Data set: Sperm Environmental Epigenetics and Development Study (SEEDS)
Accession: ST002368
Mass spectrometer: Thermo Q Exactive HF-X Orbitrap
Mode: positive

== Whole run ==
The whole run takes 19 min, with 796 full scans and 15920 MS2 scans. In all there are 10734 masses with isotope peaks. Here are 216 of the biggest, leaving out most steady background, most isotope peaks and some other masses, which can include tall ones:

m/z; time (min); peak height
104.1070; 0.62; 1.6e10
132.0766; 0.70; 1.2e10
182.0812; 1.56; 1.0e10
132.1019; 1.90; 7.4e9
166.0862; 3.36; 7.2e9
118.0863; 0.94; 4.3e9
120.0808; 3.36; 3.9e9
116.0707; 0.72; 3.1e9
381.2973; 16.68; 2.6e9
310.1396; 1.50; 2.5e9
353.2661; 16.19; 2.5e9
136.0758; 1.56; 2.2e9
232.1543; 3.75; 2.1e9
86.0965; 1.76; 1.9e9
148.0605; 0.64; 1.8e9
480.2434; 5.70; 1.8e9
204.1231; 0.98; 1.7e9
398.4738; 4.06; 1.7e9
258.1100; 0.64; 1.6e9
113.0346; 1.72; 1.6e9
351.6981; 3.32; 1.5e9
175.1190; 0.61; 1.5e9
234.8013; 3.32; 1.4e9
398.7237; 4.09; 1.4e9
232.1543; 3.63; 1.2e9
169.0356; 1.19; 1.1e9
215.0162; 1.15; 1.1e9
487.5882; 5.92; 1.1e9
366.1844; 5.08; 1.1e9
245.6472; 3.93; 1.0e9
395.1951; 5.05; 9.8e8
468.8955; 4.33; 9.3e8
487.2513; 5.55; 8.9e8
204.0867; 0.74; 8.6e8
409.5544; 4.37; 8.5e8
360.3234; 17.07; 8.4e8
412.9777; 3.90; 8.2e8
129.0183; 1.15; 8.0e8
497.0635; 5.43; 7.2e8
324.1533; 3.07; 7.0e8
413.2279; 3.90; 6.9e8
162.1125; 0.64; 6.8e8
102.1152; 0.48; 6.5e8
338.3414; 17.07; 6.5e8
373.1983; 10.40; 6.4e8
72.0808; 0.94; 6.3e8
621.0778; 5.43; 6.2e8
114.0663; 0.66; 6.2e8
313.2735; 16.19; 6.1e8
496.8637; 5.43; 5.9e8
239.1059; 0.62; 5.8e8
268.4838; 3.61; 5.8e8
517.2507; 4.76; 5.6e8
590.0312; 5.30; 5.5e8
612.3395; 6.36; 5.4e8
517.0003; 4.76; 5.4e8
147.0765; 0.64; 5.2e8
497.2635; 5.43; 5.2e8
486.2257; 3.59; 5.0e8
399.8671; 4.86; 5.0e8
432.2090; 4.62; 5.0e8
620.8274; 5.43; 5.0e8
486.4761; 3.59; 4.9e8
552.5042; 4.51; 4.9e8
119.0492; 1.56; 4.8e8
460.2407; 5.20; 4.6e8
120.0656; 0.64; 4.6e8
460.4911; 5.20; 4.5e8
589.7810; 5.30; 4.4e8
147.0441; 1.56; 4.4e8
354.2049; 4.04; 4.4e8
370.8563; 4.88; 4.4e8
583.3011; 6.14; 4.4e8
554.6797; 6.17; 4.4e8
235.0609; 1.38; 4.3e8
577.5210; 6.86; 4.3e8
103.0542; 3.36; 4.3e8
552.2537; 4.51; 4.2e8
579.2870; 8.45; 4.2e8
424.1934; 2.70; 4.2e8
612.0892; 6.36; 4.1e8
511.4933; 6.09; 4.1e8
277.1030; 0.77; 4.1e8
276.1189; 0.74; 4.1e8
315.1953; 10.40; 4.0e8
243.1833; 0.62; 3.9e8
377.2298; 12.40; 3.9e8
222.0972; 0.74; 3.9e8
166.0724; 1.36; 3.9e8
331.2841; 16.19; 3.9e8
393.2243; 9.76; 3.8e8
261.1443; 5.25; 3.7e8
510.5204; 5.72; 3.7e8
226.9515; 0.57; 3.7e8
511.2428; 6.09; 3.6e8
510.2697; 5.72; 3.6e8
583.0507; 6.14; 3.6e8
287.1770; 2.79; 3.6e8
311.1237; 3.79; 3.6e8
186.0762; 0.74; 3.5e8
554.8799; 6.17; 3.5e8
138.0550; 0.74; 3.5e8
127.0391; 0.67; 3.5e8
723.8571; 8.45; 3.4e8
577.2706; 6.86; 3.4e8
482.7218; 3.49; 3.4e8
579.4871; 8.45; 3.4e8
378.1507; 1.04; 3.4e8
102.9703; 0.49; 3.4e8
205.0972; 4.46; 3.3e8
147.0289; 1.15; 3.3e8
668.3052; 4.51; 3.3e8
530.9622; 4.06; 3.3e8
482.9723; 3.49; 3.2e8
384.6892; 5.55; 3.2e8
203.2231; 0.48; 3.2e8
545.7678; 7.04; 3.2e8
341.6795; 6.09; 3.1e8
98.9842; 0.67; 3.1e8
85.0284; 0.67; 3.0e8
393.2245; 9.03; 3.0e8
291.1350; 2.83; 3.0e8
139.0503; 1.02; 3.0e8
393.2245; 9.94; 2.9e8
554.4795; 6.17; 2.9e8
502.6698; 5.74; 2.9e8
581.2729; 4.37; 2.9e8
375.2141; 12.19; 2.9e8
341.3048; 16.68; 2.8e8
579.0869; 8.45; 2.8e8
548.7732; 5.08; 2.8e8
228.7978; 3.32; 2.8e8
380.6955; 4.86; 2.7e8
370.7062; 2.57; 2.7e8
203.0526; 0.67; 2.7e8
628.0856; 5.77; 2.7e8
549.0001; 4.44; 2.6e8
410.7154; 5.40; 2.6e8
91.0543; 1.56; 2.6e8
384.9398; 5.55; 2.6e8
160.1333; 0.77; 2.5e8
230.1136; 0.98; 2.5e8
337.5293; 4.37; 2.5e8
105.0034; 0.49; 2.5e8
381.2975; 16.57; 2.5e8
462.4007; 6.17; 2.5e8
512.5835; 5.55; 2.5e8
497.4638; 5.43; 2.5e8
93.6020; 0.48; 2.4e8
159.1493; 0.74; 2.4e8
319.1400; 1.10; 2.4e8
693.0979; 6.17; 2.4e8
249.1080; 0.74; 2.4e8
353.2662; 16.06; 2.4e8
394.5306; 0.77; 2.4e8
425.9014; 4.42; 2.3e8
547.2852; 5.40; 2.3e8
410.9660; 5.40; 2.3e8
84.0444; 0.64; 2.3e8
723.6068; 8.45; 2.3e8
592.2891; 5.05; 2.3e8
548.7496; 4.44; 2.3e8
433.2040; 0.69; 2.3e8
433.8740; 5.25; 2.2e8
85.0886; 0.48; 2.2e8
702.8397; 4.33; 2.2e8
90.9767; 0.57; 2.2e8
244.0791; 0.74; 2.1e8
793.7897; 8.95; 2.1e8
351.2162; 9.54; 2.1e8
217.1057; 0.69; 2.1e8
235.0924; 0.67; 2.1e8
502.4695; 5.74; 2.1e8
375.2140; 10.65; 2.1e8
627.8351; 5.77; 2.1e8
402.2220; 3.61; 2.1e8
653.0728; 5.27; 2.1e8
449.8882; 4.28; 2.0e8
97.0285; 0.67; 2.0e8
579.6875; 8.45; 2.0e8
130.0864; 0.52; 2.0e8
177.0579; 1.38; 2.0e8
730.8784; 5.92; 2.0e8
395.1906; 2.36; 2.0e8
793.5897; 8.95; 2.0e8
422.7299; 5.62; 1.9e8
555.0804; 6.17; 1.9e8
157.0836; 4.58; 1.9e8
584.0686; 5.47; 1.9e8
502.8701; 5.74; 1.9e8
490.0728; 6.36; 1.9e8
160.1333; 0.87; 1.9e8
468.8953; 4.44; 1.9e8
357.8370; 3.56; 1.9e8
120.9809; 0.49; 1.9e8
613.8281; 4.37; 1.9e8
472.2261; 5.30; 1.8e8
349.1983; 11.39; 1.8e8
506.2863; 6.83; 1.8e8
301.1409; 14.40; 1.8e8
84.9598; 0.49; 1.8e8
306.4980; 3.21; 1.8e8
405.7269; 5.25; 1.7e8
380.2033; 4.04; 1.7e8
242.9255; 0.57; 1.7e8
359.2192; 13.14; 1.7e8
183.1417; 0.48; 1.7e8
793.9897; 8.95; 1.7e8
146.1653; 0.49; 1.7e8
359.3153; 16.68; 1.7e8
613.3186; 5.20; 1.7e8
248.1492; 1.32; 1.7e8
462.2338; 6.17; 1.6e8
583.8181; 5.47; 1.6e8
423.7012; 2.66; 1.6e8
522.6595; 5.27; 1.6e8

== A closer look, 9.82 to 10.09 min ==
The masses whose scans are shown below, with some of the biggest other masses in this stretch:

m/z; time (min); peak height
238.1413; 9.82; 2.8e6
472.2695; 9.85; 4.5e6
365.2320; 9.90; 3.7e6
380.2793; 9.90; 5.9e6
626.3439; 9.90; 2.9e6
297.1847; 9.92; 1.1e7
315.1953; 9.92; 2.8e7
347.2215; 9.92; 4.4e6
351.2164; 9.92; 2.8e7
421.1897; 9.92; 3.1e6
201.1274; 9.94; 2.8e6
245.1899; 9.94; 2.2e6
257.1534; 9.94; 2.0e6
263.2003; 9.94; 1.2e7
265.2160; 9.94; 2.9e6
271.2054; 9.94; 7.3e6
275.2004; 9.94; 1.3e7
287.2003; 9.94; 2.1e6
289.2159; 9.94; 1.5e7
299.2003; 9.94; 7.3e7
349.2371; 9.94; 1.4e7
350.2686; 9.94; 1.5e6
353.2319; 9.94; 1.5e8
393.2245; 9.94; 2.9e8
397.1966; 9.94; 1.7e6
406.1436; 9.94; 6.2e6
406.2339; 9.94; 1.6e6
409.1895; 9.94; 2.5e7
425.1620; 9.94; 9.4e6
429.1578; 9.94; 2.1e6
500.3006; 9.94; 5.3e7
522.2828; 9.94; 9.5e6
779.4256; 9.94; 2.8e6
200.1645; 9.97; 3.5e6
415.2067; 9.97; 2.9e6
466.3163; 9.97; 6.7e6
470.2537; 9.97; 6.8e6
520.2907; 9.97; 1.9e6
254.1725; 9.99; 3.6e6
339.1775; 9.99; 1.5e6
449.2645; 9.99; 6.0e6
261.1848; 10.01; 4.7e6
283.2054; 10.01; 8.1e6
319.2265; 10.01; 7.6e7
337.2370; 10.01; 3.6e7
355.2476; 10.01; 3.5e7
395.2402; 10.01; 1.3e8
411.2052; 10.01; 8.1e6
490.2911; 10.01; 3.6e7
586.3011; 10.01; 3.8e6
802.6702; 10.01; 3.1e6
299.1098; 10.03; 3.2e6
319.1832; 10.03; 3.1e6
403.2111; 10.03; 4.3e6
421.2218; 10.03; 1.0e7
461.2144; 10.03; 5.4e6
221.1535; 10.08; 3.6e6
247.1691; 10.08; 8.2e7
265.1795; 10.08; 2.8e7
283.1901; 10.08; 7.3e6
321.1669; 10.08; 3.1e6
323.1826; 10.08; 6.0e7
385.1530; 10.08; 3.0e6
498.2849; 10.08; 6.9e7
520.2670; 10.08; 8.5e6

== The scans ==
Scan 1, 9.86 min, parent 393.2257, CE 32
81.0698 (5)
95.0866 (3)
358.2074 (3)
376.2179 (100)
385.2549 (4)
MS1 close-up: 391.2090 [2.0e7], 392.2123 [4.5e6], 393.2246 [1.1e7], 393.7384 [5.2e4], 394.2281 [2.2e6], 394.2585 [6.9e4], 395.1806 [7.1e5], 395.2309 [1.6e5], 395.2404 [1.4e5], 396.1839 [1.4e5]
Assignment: Ion formula probably C20H34NaO6+. This scan alone may not settle the call. Much of the strong signal is not assigned to this ion.

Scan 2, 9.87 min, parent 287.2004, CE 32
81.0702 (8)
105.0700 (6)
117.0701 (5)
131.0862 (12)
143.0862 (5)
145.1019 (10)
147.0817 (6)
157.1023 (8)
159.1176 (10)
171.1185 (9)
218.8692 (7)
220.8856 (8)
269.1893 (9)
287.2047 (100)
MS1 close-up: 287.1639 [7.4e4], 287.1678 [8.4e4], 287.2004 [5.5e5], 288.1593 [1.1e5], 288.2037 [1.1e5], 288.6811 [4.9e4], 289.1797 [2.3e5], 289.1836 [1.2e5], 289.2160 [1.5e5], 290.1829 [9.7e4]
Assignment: Losses from the precursor: H2O to 269.1893. Low-mass fragments fit 145.1019 C11H13+, 131.0862 C10H11+, 117.0701 C9H9+, 105.0700 C8H9+, 81.0702 C6H9+.

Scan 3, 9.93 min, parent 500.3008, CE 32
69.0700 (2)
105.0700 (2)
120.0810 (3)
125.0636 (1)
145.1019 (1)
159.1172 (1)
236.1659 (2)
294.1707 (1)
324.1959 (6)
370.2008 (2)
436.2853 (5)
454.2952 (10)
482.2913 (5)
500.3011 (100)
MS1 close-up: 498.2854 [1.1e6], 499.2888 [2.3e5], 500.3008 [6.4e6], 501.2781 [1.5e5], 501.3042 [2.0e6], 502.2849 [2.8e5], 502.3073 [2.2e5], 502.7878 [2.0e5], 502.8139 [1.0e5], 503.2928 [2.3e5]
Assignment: Assigned ions: 454.2952 C28H40NO4+, 324.1959 C21H26NO2+. Ion C29H42NO6+, likely [M+H]+ of C29H41NO6; structure open.

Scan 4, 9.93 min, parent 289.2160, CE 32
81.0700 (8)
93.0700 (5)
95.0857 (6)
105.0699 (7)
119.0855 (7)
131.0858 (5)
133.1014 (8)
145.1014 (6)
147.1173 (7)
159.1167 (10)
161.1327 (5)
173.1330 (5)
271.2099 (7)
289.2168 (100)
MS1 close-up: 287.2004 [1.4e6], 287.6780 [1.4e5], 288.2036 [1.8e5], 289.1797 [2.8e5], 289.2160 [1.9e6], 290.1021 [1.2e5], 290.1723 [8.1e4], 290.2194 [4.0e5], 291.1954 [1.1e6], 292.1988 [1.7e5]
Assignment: Assigned ions: 159.1167 C12H15+, 147.1173 C11H15+, 133.1014 C10H13+, 81.0700 C6H9+. Composition C19H29O2+; not identified further.

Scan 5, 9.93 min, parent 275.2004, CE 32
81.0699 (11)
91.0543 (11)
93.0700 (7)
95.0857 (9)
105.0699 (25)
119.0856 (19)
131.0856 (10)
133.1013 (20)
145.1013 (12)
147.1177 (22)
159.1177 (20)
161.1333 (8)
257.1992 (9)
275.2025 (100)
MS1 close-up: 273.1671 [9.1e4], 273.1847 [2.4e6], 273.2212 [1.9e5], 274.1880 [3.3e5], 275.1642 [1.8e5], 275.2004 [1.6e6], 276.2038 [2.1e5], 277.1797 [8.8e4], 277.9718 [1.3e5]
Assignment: Low-mass fragments fit 145.1013 C11H13+, 133.1013 C10H13+, 119.0856 C9H11+, 105.0699 C8H9+, 91.0543 C7H7+.

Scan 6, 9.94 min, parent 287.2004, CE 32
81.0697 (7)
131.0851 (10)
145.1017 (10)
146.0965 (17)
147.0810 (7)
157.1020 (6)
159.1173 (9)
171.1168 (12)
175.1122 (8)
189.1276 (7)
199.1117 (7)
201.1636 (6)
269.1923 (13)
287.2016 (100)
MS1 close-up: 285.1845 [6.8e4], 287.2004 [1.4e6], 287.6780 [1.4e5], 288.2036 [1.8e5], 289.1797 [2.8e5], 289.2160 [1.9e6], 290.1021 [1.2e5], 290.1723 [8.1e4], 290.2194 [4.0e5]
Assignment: Assigned ions: 171.1168 C13H15+, 159.1173 C12H15+, 145.1017 C11H13+, 131.0851 C10H11+. Composition C19H27O2+; not identified further.

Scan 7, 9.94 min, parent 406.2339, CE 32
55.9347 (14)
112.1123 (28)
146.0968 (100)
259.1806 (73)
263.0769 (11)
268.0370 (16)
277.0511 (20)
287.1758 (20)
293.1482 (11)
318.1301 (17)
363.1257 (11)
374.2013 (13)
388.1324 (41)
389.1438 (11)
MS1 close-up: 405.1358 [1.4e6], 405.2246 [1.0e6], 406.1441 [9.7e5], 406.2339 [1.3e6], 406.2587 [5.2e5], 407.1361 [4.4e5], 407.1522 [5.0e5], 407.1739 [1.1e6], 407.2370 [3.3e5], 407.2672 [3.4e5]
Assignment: Fragments: 259.1806 C16H23N2O+, 146.0968 C10H12N+, 112.1123 C7H14N+. Ion formula probably C21H32N3O5+. The spectrum may be mixed.

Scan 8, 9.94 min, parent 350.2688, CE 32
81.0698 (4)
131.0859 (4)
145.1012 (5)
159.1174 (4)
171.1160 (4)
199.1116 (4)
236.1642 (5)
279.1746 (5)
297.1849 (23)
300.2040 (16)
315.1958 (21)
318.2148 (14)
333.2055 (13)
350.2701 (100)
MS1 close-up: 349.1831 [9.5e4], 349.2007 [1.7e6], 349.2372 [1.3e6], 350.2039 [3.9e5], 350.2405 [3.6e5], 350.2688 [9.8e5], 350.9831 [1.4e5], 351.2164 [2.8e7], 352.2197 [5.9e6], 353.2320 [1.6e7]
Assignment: Fragment formulas: 236.1642 C14H22NO2+, 145.1012 C11H13+. Ion formula probably C21H36NO3+.

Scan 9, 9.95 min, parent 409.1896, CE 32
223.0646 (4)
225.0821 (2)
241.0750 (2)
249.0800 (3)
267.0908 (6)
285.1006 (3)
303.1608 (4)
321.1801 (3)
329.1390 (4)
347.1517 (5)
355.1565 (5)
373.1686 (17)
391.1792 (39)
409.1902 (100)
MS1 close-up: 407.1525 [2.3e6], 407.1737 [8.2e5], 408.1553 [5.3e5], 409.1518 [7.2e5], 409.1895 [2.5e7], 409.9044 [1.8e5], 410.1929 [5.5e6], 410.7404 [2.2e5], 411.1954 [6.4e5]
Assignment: Reads as metal adduct ion.

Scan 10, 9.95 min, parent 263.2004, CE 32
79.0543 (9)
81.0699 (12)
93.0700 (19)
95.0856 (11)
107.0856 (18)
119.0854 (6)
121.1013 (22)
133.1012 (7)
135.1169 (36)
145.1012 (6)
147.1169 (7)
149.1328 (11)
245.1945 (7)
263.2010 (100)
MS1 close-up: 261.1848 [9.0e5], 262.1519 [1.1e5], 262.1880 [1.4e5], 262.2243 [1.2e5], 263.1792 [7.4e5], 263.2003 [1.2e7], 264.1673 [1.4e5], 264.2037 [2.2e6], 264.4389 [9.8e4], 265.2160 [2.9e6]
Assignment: Peaks explained: 135.1169 C10H15+, 121.1013 C9H13+, 107.0856 C8H11+, 93.0700 C7H9+. Composition C17H27O2+; not identified further.

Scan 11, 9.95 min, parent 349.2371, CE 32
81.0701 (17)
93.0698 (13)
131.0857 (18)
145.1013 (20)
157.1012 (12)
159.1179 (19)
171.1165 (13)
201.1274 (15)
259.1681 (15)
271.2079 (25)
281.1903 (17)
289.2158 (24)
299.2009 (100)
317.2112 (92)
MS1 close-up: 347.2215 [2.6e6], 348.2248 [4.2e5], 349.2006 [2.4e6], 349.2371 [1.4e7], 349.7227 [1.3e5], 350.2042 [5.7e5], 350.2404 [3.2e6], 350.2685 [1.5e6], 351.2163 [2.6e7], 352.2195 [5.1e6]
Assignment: Assigned product ions: 317.2112 C20H29O3+, 299.2009 C20H27O2+, 289.2158 C19H29O2+. Composition C21H33O4+; not identified further.

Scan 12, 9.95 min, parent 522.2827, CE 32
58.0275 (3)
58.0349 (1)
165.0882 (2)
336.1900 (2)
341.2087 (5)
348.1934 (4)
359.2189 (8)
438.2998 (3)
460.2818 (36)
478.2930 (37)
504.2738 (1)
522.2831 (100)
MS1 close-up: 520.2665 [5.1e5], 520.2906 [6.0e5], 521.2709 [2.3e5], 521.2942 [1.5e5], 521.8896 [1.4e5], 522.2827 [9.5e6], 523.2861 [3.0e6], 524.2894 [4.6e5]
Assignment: Elutes with scan 3, and together they fit one molecule, C29H41NO6, as [M+H]+ there and [M+Na]+ here. The ion is then C29H41NNaO6+.

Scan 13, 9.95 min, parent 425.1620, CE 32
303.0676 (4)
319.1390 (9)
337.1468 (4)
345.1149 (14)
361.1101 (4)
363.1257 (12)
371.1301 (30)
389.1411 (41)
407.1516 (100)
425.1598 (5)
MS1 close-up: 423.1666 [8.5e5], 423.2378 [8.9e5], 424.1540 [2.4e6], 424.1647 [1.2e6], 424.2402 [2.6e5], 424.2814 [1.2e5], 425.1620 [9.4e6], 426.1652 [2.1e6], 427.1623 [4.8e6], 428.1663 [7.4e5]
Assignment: Ranked ion formulas (unconfirmed): C19H23F2N4O5+ 0.08. Losses from the precursor: H2O to 407.1516, 2 H2O to 389.1411, 3 H2O to 371.1301.

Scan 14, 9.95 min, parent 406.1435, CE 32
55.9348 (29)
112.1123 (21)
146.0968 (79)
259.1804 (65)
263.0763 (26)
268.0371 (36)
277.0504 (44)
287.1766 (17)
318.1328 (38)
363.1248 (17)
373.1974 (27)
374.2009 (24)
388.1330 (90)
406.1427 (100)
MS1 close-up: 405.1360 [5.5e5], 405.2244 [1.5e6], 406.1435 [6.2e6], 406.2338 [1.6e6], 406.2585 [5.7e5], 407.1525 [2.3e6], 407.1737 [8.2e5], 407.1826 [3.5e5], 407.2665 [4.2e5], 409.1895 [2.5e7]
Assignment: Probably not a sample metabolite as such: iron adduct ion, FeC17H33NO4Cl+. This scan alone may not settle the call.

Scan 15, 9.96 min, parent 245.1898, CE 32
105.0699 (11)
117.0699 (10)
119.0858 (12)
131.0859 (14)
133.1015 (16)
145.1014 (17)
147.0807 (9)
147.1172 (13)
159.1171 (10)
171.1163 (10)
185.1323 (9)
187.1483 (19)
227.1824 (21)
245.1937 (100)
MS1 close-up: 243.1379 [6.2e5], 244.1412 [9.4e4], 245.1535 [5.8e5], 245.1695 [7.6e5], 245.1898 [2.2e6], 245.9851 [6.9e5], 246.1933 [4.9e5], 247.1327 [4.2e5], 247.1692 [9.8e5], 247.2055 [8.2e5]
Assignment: Low-mass fragments fit 147.1172 C11H15+, 145.1014 C11H13+, 133.1015 C10H13+, 131.0859 C10H11+, 119.0858 C9H11+.

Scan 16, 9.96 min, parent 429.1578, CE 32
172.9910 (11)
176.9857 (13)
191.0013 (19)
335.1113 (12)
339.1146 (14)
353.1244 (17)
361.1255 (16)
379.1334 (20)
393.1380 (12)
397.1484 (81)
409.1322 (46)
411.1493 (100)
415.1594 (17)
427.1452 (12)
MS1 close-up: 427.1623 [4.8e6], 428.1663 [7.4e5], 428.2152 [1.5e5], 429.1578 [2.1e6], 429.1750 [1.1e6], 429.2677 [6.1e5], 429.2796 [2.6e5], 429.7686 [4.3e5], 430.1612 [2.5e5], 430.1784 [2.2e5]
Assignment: No confident match or formula. The spectrum may be mixed.

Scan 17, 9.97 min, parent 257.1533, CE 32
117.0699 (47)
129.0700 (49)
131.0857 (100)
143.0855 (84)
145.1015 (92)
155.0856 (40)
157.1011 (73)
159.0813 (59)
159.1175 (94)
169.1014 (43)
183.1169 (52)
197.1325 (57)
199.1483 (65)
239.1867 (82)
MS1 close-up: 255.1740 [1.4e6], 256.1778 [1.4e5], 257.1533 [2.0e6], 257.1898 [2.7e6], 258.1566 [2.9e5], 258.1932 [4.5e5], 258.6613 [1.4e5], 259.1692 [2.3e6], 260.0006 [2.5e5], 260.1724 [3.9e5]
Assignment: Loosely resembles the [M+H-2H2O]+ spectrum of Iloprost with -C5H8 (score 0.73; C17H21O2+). Ranked ion formulas (unconfirmed): C17H21O2+ 0.92. If C17H21O2+: assigned product ions: 159.1175 C12H15+, 145.1015 C11H13+, 143.0855 C11H11+, 131.0857 C10H11+. Losses from the precursor: C2H4O2 to 197.1325. The spectrum may be mixed.

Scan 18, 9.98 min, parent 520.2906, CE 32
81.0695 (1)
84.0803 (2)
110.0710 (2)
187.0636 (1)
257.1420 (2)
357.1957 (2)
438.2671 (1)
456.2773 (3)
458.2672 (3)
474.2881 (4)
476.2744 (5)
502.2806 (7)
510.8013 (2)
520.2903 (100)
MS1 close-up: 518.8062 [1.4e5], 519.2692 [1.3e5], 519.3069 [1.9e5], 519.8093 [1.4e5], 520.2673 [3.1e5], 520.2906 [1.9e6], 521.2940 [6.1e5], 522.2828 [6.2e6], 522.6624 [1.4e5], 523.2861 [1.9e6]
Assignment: Assigned product ions: 502.2806 C28H40NO7+, 84.0803 C5H10N+, 81.0695 C6H9+. Ion formula probably C28H42NO8+.

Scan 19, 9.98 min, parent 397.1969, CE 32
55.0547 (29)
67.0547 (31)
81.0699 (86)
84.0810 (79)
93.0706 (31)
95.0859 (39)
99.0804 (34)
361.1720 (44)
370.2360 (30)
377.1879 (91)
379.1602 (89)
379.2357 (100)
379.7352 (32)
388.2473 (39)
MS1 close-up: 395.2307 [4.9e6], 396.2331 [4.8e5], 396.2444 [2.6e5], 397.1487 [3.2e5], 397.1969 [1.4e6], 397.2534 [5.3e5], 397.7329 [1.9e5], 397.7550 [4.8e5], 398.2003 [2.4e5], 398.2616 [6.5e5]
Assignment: Low-mass fragments fit 99.0804 C6H11O+, 95.0859 C7H11+, 84.0810 C5H10N+, 81.0699 C6H9+, 67.0547 C5H7+. The spectrum may be mixed.

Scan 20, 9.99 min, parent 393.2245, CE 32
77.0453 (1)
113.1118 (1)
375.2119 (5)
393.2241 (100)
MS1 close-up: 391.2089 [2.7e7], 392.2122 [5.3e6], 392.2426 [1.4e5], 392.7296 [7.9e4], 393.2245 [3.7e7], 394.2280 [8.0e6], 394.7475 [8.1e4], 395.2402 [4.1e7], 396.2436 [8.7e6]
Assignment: Composition C20H34NaO6+; not identified further. This scan alone may not settle the call.

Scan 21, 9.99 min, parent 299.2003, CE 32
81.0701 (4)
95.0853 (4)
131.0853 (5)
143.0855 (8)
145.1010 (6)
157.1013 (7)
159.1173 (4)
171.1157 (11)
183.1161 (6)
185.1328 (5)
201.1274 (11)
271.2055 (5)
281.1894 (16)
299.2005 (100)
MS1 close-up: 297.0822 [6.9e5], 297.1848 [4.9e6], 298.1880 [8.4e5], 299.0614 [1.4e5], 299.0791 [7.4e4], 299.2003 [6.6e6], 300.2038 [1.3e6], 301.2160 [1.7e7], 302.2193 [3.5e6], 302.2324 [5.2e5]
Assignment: Fragment formulas: 281.1894 C20H25O+, 201.1274 C14H17O+, 157.1013 C12H13+, 143.0855 C11H11+. Composition C20H27O2+; not identified further.
Chance of each structure for C20H30O4 [M+H-2H2O]+:
Prostaglandin J2, CCCCCC(O)C=CC1C(=O)C=CC1CC=CCCCC(=O)O, p=12%
not listed, p=88%

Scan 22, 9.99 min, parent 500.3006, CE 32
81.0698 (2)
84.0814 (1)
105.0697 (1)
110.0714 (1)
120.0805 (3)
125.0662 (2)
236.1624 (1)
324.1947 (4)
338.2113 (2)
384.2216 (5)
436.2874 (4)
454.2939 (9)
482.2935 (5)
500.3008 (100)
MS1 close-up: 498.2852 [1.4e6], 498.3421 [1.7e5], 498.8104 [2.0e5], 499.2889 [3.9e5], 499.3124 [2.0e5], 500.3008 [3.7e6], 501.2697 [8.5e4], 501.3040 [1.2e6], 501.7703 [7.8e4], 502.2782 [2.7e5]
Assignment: Peaks explained: 338.2113 C22H28NO2+, 120.0805 C8H10N+, 105.0697 C8H9+, 81.0698 C6H9+. Ion C29H42NO6+, likely [M+H]+ of C29H41NO6; structure open.

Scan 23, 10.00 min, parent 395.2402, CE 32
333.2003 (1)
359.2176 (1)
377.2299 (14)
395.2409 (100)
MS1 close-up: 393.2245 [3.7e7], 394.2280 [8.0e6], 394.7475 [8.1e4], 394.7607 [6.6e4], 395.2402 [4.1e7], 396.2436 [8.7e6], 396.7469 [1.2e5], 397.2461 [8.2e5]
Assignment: Composition C20H36NaO6+; not identified further. This scan alone may not settle the call.

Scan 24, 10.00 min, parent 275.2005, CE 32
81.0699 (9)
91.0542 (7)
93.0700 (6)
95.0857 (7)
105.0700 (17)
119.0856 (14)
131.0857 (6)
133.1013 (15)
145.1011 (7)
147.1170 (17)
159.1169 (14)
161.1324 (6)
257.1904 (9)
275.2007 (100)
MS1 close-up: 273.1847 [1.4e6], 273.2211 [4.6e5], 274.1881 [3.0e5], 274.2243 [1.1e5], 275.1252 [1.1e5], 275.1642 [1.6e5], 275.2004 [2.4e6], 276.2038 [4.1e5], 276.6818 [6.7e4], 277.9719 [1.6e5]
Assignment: Assigned ions: 159.1169 C12H15+, 147.1170 C11H15+, 133.1013 C10H13+, 105.0700 C8H9+. Composition C18H27O2+; not identified further. Class: Fatty Acyls.

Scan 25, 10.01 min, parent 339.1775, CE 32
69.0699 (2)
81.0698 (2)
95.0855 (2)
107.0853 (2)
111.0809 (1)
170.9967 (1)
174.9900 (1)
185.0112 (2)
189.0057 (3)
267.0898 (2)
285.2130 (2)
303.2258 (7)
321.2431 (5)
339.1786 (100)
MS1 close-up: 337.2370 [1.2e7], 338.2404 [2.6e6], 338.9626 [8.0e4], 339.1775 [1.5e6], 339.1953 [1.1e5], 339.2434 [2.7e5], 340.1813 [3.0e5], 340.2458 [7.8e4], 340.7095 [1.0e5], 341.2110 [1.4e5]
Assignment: Ion formula probably C16H28NaO6+. Another ion of the same compound would help confirm this.

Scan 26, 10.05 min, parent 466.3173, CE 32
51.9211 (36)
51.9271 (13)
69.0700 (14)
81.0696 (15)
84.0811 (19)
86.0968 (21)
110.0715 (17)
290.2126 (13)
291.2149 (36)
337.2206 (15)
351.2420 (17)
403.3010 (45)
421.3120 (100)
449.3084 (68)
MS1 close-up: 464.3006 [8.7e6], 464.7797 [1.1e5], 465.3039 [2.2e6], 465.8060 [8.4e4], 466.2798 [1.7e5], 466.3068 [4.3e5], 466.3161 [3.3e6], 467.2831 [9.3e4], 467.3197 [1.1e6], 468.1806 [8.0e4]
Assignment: Ion formula probably C26H44NO6+. This scan alone may not settle the call. Much of the strong signal is not assigned to this ion.

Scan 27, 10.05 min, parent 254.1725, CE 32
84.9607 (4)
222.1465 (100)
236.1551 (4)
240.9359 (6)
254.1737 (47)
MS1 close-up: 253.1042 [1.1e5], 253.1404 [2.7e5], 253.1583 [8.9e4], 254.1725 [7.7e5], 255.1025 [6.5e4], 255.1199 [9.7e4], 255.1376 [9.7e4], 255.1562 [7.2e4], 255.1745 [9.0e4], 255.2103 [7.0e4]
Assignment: Ion formula probably C12H25NNaO3+. This scan alone may not settle the call.

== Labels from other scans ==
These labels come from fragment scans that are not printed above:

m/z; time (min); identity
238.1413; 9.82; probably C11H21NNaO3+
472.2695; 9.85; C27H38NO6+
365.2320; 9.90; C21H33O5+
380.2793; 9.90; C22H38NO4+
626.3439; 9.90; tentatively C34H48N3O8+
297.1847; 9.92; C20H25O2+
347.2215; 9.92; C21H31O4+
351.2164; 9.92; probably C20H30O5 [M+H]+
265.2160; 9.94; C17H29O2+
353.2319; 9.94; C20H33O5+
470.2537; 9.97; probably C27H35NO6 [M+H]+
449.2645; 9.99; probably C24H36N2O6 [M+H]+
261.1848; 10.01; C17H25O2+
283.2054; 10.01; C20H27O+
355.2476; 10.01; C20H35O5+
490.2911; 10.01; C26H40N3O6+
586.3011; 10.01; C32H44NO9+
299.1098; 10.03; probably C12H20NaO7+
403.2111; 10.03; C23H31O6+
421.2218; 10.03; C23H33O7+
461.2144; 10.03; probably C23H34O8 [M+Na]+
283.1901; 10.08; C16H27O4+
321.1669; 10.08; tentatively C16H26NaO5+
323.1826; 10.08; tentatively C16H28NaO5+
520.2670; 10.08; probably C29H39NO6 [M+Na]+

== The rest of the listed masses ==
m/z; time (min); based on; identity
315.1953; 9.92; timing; probably [M+H-2H2O]+ of the molecule that gives 351.2164 (C20H30O5)
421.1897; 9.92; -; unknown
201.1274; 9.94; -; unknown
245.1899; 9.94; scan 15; unknown
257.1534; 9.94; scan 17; unknown
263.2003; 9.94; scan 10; C17H27O2+
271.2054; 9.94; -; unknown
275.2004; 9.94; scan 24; C18H27O2+
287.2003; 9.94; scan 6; C19H27O2+
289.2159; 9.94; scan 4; C19H29O2+
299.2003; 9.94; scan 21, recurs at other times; C20H27O2+ (perhaps background, or a peak's tail)
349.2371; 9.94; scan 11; C21H33O4+
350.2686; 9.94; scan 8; tentatively C21H36NO3+
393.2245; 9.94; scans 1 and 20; tentatively C20H34NaO6+ (the spectrum may be mixed)
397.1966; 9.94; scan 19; unknown
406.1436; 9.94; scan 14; probably an iron adduct ion
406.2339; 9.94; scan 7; tentatively C21H32N3O5+ (the spectrum may be mixed)
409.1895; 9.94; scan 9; probably a metal adduct ion
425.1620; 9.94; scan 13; unknown
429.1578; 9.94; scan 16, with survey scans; probably an isotope peak of 427.1623
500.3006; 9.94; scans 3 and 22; probably C29H41NO6 [M+H]+
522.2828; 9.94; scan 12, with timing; probably [M+Na]+ of the molecule that gives 500.3006 (C29H41NO6)
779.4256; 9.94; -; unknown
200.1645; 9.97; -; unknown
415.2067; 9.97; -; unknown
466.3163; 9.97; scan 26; tentatively C26H44NO6+ (the spectrum may be mixed)
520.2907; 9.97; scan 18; tentatively C28H42NO8+
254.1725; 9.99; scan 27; tentatively C12H25NNaO3+
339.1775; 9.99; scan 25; tentatively C16H28NaO6+
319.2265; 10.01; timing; probably [M+H-2H2O]+ of the molecule that gives 355.2476 (C20H34O5)
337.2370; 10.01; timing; probably [M+H-H2O]+ of the molecule that gives 355.2476 (C20H34O5)
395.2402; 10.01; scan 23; probably C20H36NaO6+
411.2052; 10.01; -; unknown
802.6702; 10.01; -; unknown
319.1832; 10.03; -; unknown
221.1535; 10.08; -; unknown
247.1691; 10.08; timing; probably [M+H-2H2O]+ of the molecule that gives 283.1901 (C16H26O4)
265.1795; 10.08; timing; probably [M+H-H2O]+ of the molecule that gives 283.1901 (C16H26O4)
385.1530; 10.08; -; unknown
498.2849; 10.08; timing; probably [M+H]+ of the molecule that gives 520.2670 (C29H39NO6)

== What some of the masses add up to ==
- At 9.92 min, 2 masses probably come from one molecule, C20H30O5: 351.2164 [M+H]+ and 315.1953 [M+H-2H2O]+.
- At 9.94 min, 2 masses probably come from one molecule, C29H41NO6: 500.3006 [M+H]+ and 522.2828 [M+Na]+.
- At 10.01 min, 3 masses probably come from one molecule, C20H34O5: 355.2476 [M+H]+, 337.2370 [M+H-H2O]+ and 319.2265 [M+H-2H2O]+.
- At 10.08 min, 2 masses probably come from one molecule, C29H39NO6: 520.2670 [M+Na]+ and 498.2849 [M+H]+.
- At 10.08 min, 3 masses probably come from one molecule, C16H26O4: 283.1901 [M+H]+, 265.1795 [M+H-H2O]+ and 247.1691 [M+H-2H2O]+.